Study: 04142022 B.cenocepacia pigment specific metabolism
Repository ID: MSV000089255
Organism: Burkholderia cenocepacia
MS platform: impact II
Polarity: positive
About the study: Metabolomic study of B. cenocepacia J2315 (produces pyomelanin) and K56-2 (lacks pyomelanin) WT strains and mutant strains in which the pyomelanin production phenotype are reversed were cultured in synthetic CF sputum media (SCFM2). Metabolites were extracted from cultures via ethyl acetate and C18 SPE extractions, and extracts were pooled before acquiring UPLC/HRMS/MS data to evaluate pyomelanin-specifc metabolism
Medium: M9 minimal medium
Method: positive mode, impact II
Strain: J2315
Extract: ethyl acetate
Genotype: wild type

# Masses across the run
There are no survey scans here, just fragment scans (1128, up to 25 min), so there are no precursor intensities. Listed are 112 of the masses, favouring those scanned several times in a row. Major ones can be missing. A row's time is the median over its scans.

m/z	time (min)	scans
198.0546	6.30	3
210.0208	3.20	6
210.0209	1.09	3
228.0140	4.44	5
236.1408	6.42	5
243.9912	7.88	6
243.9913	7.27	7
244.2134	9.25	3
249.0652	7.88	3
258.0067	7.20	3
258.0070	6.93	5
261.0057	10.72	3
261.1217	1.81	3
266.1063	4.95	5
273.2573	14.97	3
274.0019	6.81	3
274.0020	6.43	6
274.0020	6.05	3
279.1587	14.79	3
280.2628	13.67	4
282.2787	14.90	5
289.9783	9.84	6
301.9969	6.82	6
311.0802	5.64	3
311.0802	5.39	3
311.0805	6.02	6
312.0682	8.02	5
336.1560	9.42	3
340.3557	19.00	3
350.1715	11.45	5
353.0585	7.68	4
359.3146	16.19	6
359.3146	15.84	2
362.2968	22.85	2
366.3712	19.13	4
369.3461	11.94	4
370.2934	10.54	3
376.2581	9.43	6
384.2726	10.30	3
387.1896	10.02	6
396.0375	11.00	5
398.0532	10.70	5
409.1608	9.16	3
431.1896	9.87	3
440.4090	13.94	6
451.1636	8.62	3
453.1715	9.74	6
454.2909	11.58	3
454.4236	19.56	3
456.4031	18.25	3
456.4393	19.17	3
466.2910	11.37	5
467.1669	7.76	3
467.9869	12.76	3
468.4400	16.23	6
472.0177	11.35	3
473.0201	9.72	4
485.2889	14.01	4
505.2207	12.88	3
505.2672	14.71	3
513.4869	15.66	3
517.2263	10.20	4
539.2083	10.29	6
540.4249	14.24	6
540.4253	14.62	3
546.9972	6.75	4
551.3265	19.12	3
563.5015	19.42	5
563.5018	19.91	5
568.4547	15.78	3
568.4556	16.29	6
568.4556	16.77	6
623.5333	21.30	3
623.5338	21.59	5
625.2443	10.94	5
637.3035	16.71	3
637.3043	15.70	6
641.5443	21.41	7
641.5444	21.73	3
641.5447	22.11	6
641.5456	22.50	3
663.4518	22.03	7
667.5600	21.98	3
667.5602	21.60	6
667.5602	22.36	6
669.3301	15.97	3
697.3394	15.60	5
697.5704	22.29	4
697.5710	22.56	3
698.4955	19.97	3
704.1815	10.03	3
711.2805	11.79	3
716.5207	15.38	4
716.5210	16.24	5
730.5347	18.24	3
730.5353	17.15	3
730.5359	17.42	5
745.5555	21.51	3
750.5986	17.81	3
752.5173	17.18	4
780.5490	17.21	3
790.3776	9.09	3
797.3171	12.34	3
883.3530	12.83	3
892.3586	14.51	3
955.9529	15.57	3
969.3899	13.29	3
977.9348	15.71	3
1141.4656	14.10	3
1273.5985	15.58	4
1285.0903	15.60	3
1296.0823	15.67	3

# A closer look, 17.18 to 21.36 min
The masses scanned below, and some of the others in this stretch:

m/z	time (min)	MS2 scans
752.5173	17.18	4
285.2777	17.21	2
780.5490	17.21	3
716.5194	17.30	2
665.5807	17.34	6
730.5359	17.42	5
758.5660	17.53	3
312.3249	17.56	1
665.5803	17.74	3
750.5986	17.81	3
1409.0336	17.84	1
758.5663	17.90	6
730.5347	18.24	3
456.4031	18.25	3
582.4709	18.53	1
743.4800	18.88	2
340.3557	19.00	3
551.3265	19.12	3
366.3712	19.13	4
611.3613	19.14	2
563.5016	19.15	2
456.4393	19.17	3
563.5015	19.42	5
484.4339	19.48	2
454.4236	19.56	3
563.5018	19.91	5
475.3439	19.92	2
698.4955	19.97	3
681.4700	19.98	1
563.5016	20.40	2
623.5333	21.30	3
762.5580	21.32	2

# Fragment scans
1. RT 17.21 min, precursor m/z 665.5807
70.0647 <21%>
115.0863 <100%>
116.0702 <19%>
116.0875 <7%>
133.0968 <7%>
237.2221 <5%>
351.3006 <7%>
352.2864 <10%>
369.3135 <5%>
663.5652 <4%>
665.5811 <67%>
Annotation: C40H77N2O5+; most likely C40H76N2O5 as [M+H]+. No structure assigned.
Assigned peaks: 665.5811 C40H77N2O5+ (precursor); 351.3006 C21H39N2O2+; 237.2221 C16H29O+; 133.0968 C5H13N2O2+; 116.0702 C5H10NO2+; 115.0863 C5H11N2O+; 70.0647 C4H8N+
Possible structures for C40H76N2O5 [M+H]+ (probability): CCCCCCCCCCCCCC(CC(=O)NC(CCCN)C(=O)O)OC(=O)CCCCCCCCCC1CC1CCCCCC 47%; CCCCCCCCCC=CCCCCCCCC(=O)OC(CCCCCCCC)CCCCCCC(=O)NC(CCCN)C(=O)O 12%; CCCCCCC=CCCCCCCCC(=O)OC(CCCCCCCCCC)CCCCCCCC(=O)NC(CCCN)C(=O)O 3%; not listed 38%

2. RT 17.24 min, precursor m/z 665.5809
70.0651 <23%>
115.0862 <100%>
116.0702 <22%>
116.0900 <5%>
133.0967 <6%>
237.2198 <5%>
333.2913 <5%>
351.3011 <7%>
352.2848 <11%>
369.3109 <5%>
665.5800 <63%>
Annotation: C40H77N2O5+; most likely C40H76N2O5 as [M+H]+. No structure assigned.
Assigned peaks: 665.5800 C40H77N2O5+ (precursor); 369.3109 C21H41N2O3+; 352.2848 C21H38NO3+; 351.3011 C21H39N2O2+; 333.2913 C21H37N2O+; 237.2198 C16H29O+; 133.0967 C5H13N2O2+; 116.0702 C5H10NO2+; 115.0862 C5H11N2O+; 70.0651 C4H8N+
Possible structures for C40H76N2O5 [M+H]+ (probability): CCCCCCCCCCCCCC(CC(=O)NC(CCCN)C(=O)O)OC(=O)CCCCCCCCCC1CC1CCCCCC 47%; CCCCCCCCCC=CCCCCCCCC(=O)OC(CCCCCCCC)CCCCCCC(=O)NC(CCCN)C(=O)O 12%; CCCCCCC=CCCCCCCCC(=O)OC(CCCCCCCCCC)CCCCCCCC(=O)NC(CCCN)C(=O)O 3%; not listed 38%

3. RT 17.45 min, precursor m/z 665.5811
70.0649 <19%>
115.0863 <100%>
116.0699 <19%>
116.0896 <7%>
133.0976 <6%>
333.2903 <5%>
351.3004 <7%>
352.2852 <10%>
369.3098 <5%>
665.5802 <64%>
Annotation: C40H77N2O5+; most likely C40H76N2O5 as [M+H]+. No structure assigned. Likely class: Carboxylic acids and derivatives.
Assigned peaks: 665.5802 C40H77N2O5+ (precursor); 369.3098 C21H41N2O3+; 352.2852 C21H38NO3+; 351.3004 C21H39N2O2+; 333.2903 C21H37N2O+; 133.0976 C5H13N2O2+; 116.0699 C5H10NO2+; 115.0863 C5H11N2O+; 70.0649 C4H8N+
Possible structures for C40H76N2O5 [M+H]+ (probability): CCCCCCCCCCCCCC(CC(=O)NC(CCCN)C(=O)O)OC(=O)CCCCCCCCCC1CC1CCCCCC 47%; CCCCCCCCCC=CCCCCCCCC(=O)OC(CCCCCCCC)CCCCCCC(=O)NC(CCCN)C(=O)O 12%; CCCCCCC=CCCCCCCCC(=O)OC(CCCCCCCCCC)CCCCCCCC(=O)NC(CCCN)C(=O)O 3%; not listed 38%

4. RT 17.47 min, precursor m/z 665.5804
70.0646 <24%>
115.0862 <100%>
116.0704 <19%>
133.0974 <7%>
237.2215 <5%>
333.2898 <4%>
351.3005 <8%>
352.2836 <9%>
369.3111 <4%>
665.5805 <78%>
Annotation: C40H77N2O5+; most likely C40H76N2O5 as [M+H]+. No structure assigned. Likely class: Carboxylic acids and derivatives.
Assigned peaks: 665.5805 C40H77N2O5+ (precursor); 369.3111 C21H41N2O3+; 352.2836 C21H38NO3+; 351.3005 C21H39N2O2+; 333.2898 C21H37N2O+; 237.2215 C16H29O+; 133.0974 C5H13N2O2+; 116.0704 C5H10NO2+; 115.0862 C5H11N2O+; 70.0646 C4H8N+
Possible structures for C40H76N2O5 [M+H]+ (probability): CCCCCCCCCCCCCC(CC(=O)NC(CCCN)C(=O)O)OC(=O)CCCCCCCCCC1CC1CCCCCC 47%; CCCCCCCCCC=CCCCCCCCC(=O)OC(CCCCCCCC)CCCCCCC(=O)NC(CCCN)C(=O)O 12%; CCCCCCC=CCCCCCCCC(=O)OC(CCCCCCCCCC)CCCCCCCC(=O)NC(CCCN)C(=O)O 3%; not listed 38%

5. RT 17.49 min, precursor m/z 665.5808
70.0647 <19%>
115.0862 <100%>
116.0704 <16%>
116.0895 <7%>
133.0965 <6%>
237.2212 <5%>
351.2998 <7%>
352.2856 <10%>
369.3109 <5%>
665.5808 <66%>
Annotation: C40H77N2O5+; most likely C40H76N2O5 as [M+H]+. No structure assigned. Likely class: Carboxylic acids and derivatives.
Assigned peaks: 665.5808 C40H77N2O5+ (precursor); 369.3109 C21H41N2O3+; 352.2856 C21H38NO3+; 351.2998 C21H39N2O2+; 237.2212 C16H29O+; 133.0965 C5H13N2O2+; 116.0704 C5H10NO2+; 115.0862 C5H11N2O+; 70.0647 C4H8N+
Possible structures for C40H76N2O5 [M+H]+ (probability): CCCCCCCCCCCCCC(CC(=O)NC(CCCN)C(=O)O)OC(=O)CCCCCCCCCC1CC1CCCCCC 47%; CCCCCCCCCC=CCCCCCCCC(=O)OC(CCCCCCCC)CCCCCCC(=O)NC(CCCN)C(=O)O 12%; CCCCCCC=CCCCCCCCC(=O)OC(CCCCCCCCCC)CCCCCCCC(=O)NC(CCCN)C(=O)O 3%; not listed 38%

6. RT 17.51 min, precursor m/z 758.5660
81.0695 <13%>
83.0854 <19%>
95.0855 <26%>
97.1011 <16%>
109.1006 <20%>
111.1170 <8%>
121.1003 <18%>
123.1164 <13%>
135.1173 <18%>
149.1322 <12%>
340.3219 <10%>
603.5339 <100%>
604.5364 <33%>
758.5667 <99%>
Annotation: Ion formula C42H81NO8P+; adduct and structure open.
Assigned peaks: 758.5667 C42H81NO8P+ (precursor); 603.5339 C39H71O4+ (loss of C3H10NO4P); 340.3219 C21H42NO2+; 149.1322 C11H17+; 135.1173 C10H15+; 123.1164 C9H15+; 121.1003 C9H13+; 111.1170 C8H15+; 109.1006 C8H13+; 97.1011 C7H13+; 95.0855 C7H11+; 83.0854 C6H11+; 81.0695 C6H9+

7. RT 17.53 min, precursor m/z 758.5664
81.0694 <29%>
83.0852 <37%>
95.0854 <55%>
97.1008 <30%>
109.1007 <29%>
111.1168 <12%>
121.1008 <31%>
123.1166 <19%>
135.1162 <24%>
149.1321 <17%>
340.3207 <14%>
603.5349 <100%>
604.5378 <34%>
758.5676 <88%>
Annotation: Best ion formula, uncertain: C42H81NO8P+.
Assigned peaks: 758.5676 C42H81NO8P+ (precursor); 603.5349 C39H71O4+ (loss of C3H10NO4P); 340.3207 C21H42NO2+; 149.1321 C11H17+; 135.1162 C10H15+; 123.1166 C9H15+; 121.1008 C9H13+; 111.1168 C8H15+; 109.1007 C8H13+; 97.1008 C7H13+; 95.0854 C7H11+; 83.0852 C6H11+; 81.0694 C6H9+

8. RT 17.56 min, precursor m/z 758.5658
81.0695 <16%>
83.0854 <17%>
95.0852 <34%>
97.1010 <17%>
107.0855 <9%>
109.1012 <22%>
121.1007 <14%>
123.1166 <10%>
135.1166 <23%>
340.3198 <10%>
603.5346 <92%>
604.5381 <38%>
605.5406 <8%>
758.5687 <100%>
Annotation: Best ion formula, uncertain: C42H81NO8P+.
Assigned peaks: 758.5687 C42H81NO8P+ (precursor); 603.5346 C39H71O4+ (loss of C3H10NO4P); 340.3198 C21H42NO2+; 135.1166 C10H15+; 123.1166 C9H15+; 121.1007 C9H13+; 109.1012 C8H13+; 107.0855 C8H11+; 97.1010 C7H13+; 95.0852 C7H11+; 83.0854 C6H11+; 81.0695 C6H9+

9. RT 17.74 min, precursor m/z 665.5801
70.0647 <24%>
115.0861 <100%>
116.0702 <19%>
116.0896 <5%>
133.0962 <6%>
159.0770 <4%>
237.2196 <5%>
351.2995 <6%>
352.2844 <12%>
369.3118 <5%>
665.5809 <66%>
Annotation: C40H77N2O5+; most likely C40H76N2O5 as [M+H]+. No structure assigned.
Assigned peaks: 665.5809 C40H77N2O5+ (precursor); 369.3118 C21H41N2O3+; 352.2844 C21H38NO3+; 351.2995 C21H39N2O2+; 237.2196 C16H29O+; 159.0770 C6H11N2O3+; 133.0962 C5H13N2O2+; 116.0702 C5H10NO2+; 115.0861 C5H11N2O+; 70.0647 C4H8N+
Possible structures for C40H76N2O5 [M+H]+ (probability): CCCCCCCCCCCCCC(CC(=O)NC(CCCN)C(=O)O)OC(=O)CCCCCCCCCC1CC1CCCCCC 47%; CCCCCCCCCC=CCCCCCCCC(=O)OC(CCCCCCCC)CCCCCCC(=O)NC(CCCN)C(=O)O 12%; CCCCCCC=CCCCCCCCC(=O)OC(CCCCCCCCCC)CCCCCCCC(=O)NC(CCCN)C(=O)O 3%; not listed 38%

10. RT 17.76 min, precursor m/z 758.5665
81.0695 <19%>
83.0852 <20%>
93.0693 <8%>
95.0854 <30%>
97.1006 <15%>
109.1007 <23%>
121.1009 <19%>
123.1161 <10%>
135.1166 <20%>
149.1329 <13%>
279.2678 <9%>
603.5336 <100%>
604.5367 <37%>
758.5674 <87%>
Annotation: Ion formula C42H81NO8P+; adduct and structure open.
Assigned peaks: 758.5674 C42H81NO8P+ (precursor); 603.5336 C39H71O4+ (loss of C3H10NO4P); 279.2678 C19H35O+; 149.1329 C11H17+; 135.1166 C10H15+; 123.1161 C9H15+; 121.1009 C9H13+; 109.1007 C8H13+; 97.1006 C7H13+; 95.0854 C7H11+; 93.0693 C7H9+; 83.0852 C6H11+; 81.0695 C6H9+

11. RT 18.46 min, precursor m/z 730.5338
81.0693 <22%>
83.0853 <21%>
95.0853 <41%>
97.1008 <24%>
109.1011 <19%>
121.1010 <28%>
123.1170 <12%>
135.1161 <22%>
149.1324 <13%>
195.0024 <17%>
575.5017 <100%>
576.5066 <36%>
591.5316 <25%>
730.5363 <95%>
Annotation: Best ion formula, uncertain: C40H77NO8P+.
Assigned peaks: 730.5363 C40H77NO8P+ (precursor); 591.5316 C38H71O4+ (loss of C2H6NO4P); 575.5017 C37H67O4+ (loss of C3H10NO4P); 149.1324 C11H17+; 135.1161 C10H15+; 123.1170 C9H15+; 121.1010 C9H13+; 109.1011 C8H13+; 97.1008 C7H13+; 95.0853 C7H11+; 83.0853 C6H11+; 81.0693 C6H9+

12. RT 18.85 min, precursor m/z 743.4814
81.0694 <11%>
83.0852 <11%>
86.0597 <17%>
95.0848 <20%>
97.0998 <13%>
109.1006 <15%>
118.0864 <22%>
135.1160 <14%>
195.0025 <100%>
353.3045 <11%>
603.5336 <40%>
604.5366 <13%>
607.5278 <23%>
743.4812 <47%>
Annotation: Best ion formula, uncertain: C38H73NaO10P+.
Assigned peaks: 743.4812 C38H73NaO10P+ (precursor); 607.5278 C36H72NaO5+ (loss of C2HO5P); 603.5336 C37H72NaO4+ (loss of CHO6P); 195.0025 C3H9NaO6P+; 135.1160 C10H15+; 109.1006 C8H13+; 95.0848 C7H11+; 83.0852 C6H11+; 81.0694 C6H9+

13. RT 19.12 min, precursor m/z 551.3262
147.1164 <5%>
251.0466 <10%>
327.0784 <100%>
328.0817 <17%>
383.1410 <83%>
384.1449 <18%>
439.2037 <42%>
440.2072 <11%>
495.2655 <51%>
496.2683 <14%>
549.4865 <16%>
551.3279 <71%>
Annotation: Tentatively bis(2,4-ditert-butylphenyl) phenyl phosphate, CC(C)(C)c1ccc(OP(=O)(Oc2ccccc2)Oc2ccc(C(C)(C)C)cc2C(C)(C)C)c(C(C)(C)C)c1 (C34H47O4P, [M+H]+).
Assigned peaks: 551.3279 C34H48O4P+ (precursor); 495.2655 C30H40O4P+ (loss of C4H8); 439.2037 C26H32O4P+ (loss of C8H16); 383.1410 C22H24O4P+ (loss of C12H24); 327.0784 C18H16O4P+; 251.0466 C12H12O4P+; 147.1164 C11H15+
Possible structures for C34H47O4P [M+H]+ (probability): bis(2,4-ditert-butylphenyl) phenyl phosphate, CC(C)(C)c1ccc(OP(=O)(Oc2ccccc2)Oc2ccc(C(C)(C)C)cc2C(C)(C)C)c(C(C)(C)C)c1 68%; not listed 32%

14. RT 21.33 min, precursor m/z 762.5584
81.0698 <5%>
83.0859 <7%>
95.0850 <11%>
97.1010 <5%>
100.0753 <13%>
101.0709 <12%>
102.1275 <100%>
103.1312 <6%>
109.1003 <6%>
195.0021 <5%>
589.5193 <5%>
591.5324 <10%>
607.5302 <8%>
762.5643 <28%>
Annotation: By mass alone: 102.1275 C6H16N+, 101.0709 C4H9N2O+, 97.1010 C7H13+, 95.0850 C7H11+, 83.0859 C6H11+.

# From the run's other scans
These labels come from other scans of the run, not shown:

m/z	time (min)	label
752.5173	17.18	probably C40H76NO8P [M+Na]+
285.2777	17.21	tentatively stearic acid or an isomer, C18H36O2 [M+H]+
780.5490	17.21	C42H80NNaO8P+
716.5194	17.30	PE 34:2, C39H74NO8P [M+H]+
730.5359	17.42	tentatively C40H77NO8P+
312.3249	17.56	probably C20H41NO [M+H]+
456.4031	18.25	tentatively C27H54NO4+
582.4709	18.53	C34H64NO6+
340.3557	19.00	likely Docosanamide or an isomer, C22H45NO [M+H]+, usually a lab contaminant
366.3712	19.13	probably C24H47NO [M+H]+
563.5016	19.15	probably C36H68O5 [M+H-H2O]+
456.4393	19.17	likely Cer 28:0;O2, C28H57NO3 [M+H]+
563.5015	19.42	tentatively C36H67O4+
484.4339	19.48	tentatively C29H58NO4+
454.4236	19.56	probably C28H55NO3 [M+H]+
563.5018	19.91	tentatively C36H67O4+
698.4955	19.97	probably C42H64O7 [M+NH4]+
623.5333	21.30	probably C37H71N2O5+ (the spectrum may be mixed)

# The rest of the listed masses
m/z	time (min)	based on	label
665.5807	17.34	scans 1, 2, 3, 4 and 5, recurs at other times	probably C40H76N2O5 [M+H]+ (perhaps background, or a peak's tail)
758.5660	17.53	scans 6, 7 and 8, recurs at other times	C42H81NO8P+ (perhaps background, or a peak's tail)
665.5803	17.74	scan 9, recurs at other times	probably C40H76N2O5 [M+H]+ (perhaps background, or a peak's tail)
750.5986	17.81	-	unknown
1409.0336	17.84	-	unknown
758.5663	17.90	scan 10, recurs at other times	C42H81NO8P+ (perhaps background, or a peak's tail)
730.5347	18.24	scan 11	tentatively C40H77NO8P+
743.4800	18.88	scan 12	tentatively C38H73NaO10P+
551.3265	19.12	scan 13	tentatively bis(2,4-ditert-butylphenyl) phenyl phosphate, C34H47O4P [M+H]+, usually a lab contaminant
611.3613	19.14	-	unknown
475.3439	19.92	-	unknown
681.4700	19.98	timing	probably [M+H]+ of the molecule that gives 698.4955 (C42H64O7)
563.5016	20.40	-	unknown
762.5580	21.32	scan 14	unknown

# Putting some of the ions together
- At 19.97 min, 2 masses probably come from one molecule, C42H64O7: 698.4955 [M+NH4]+ and 681.4700 [M+H]+.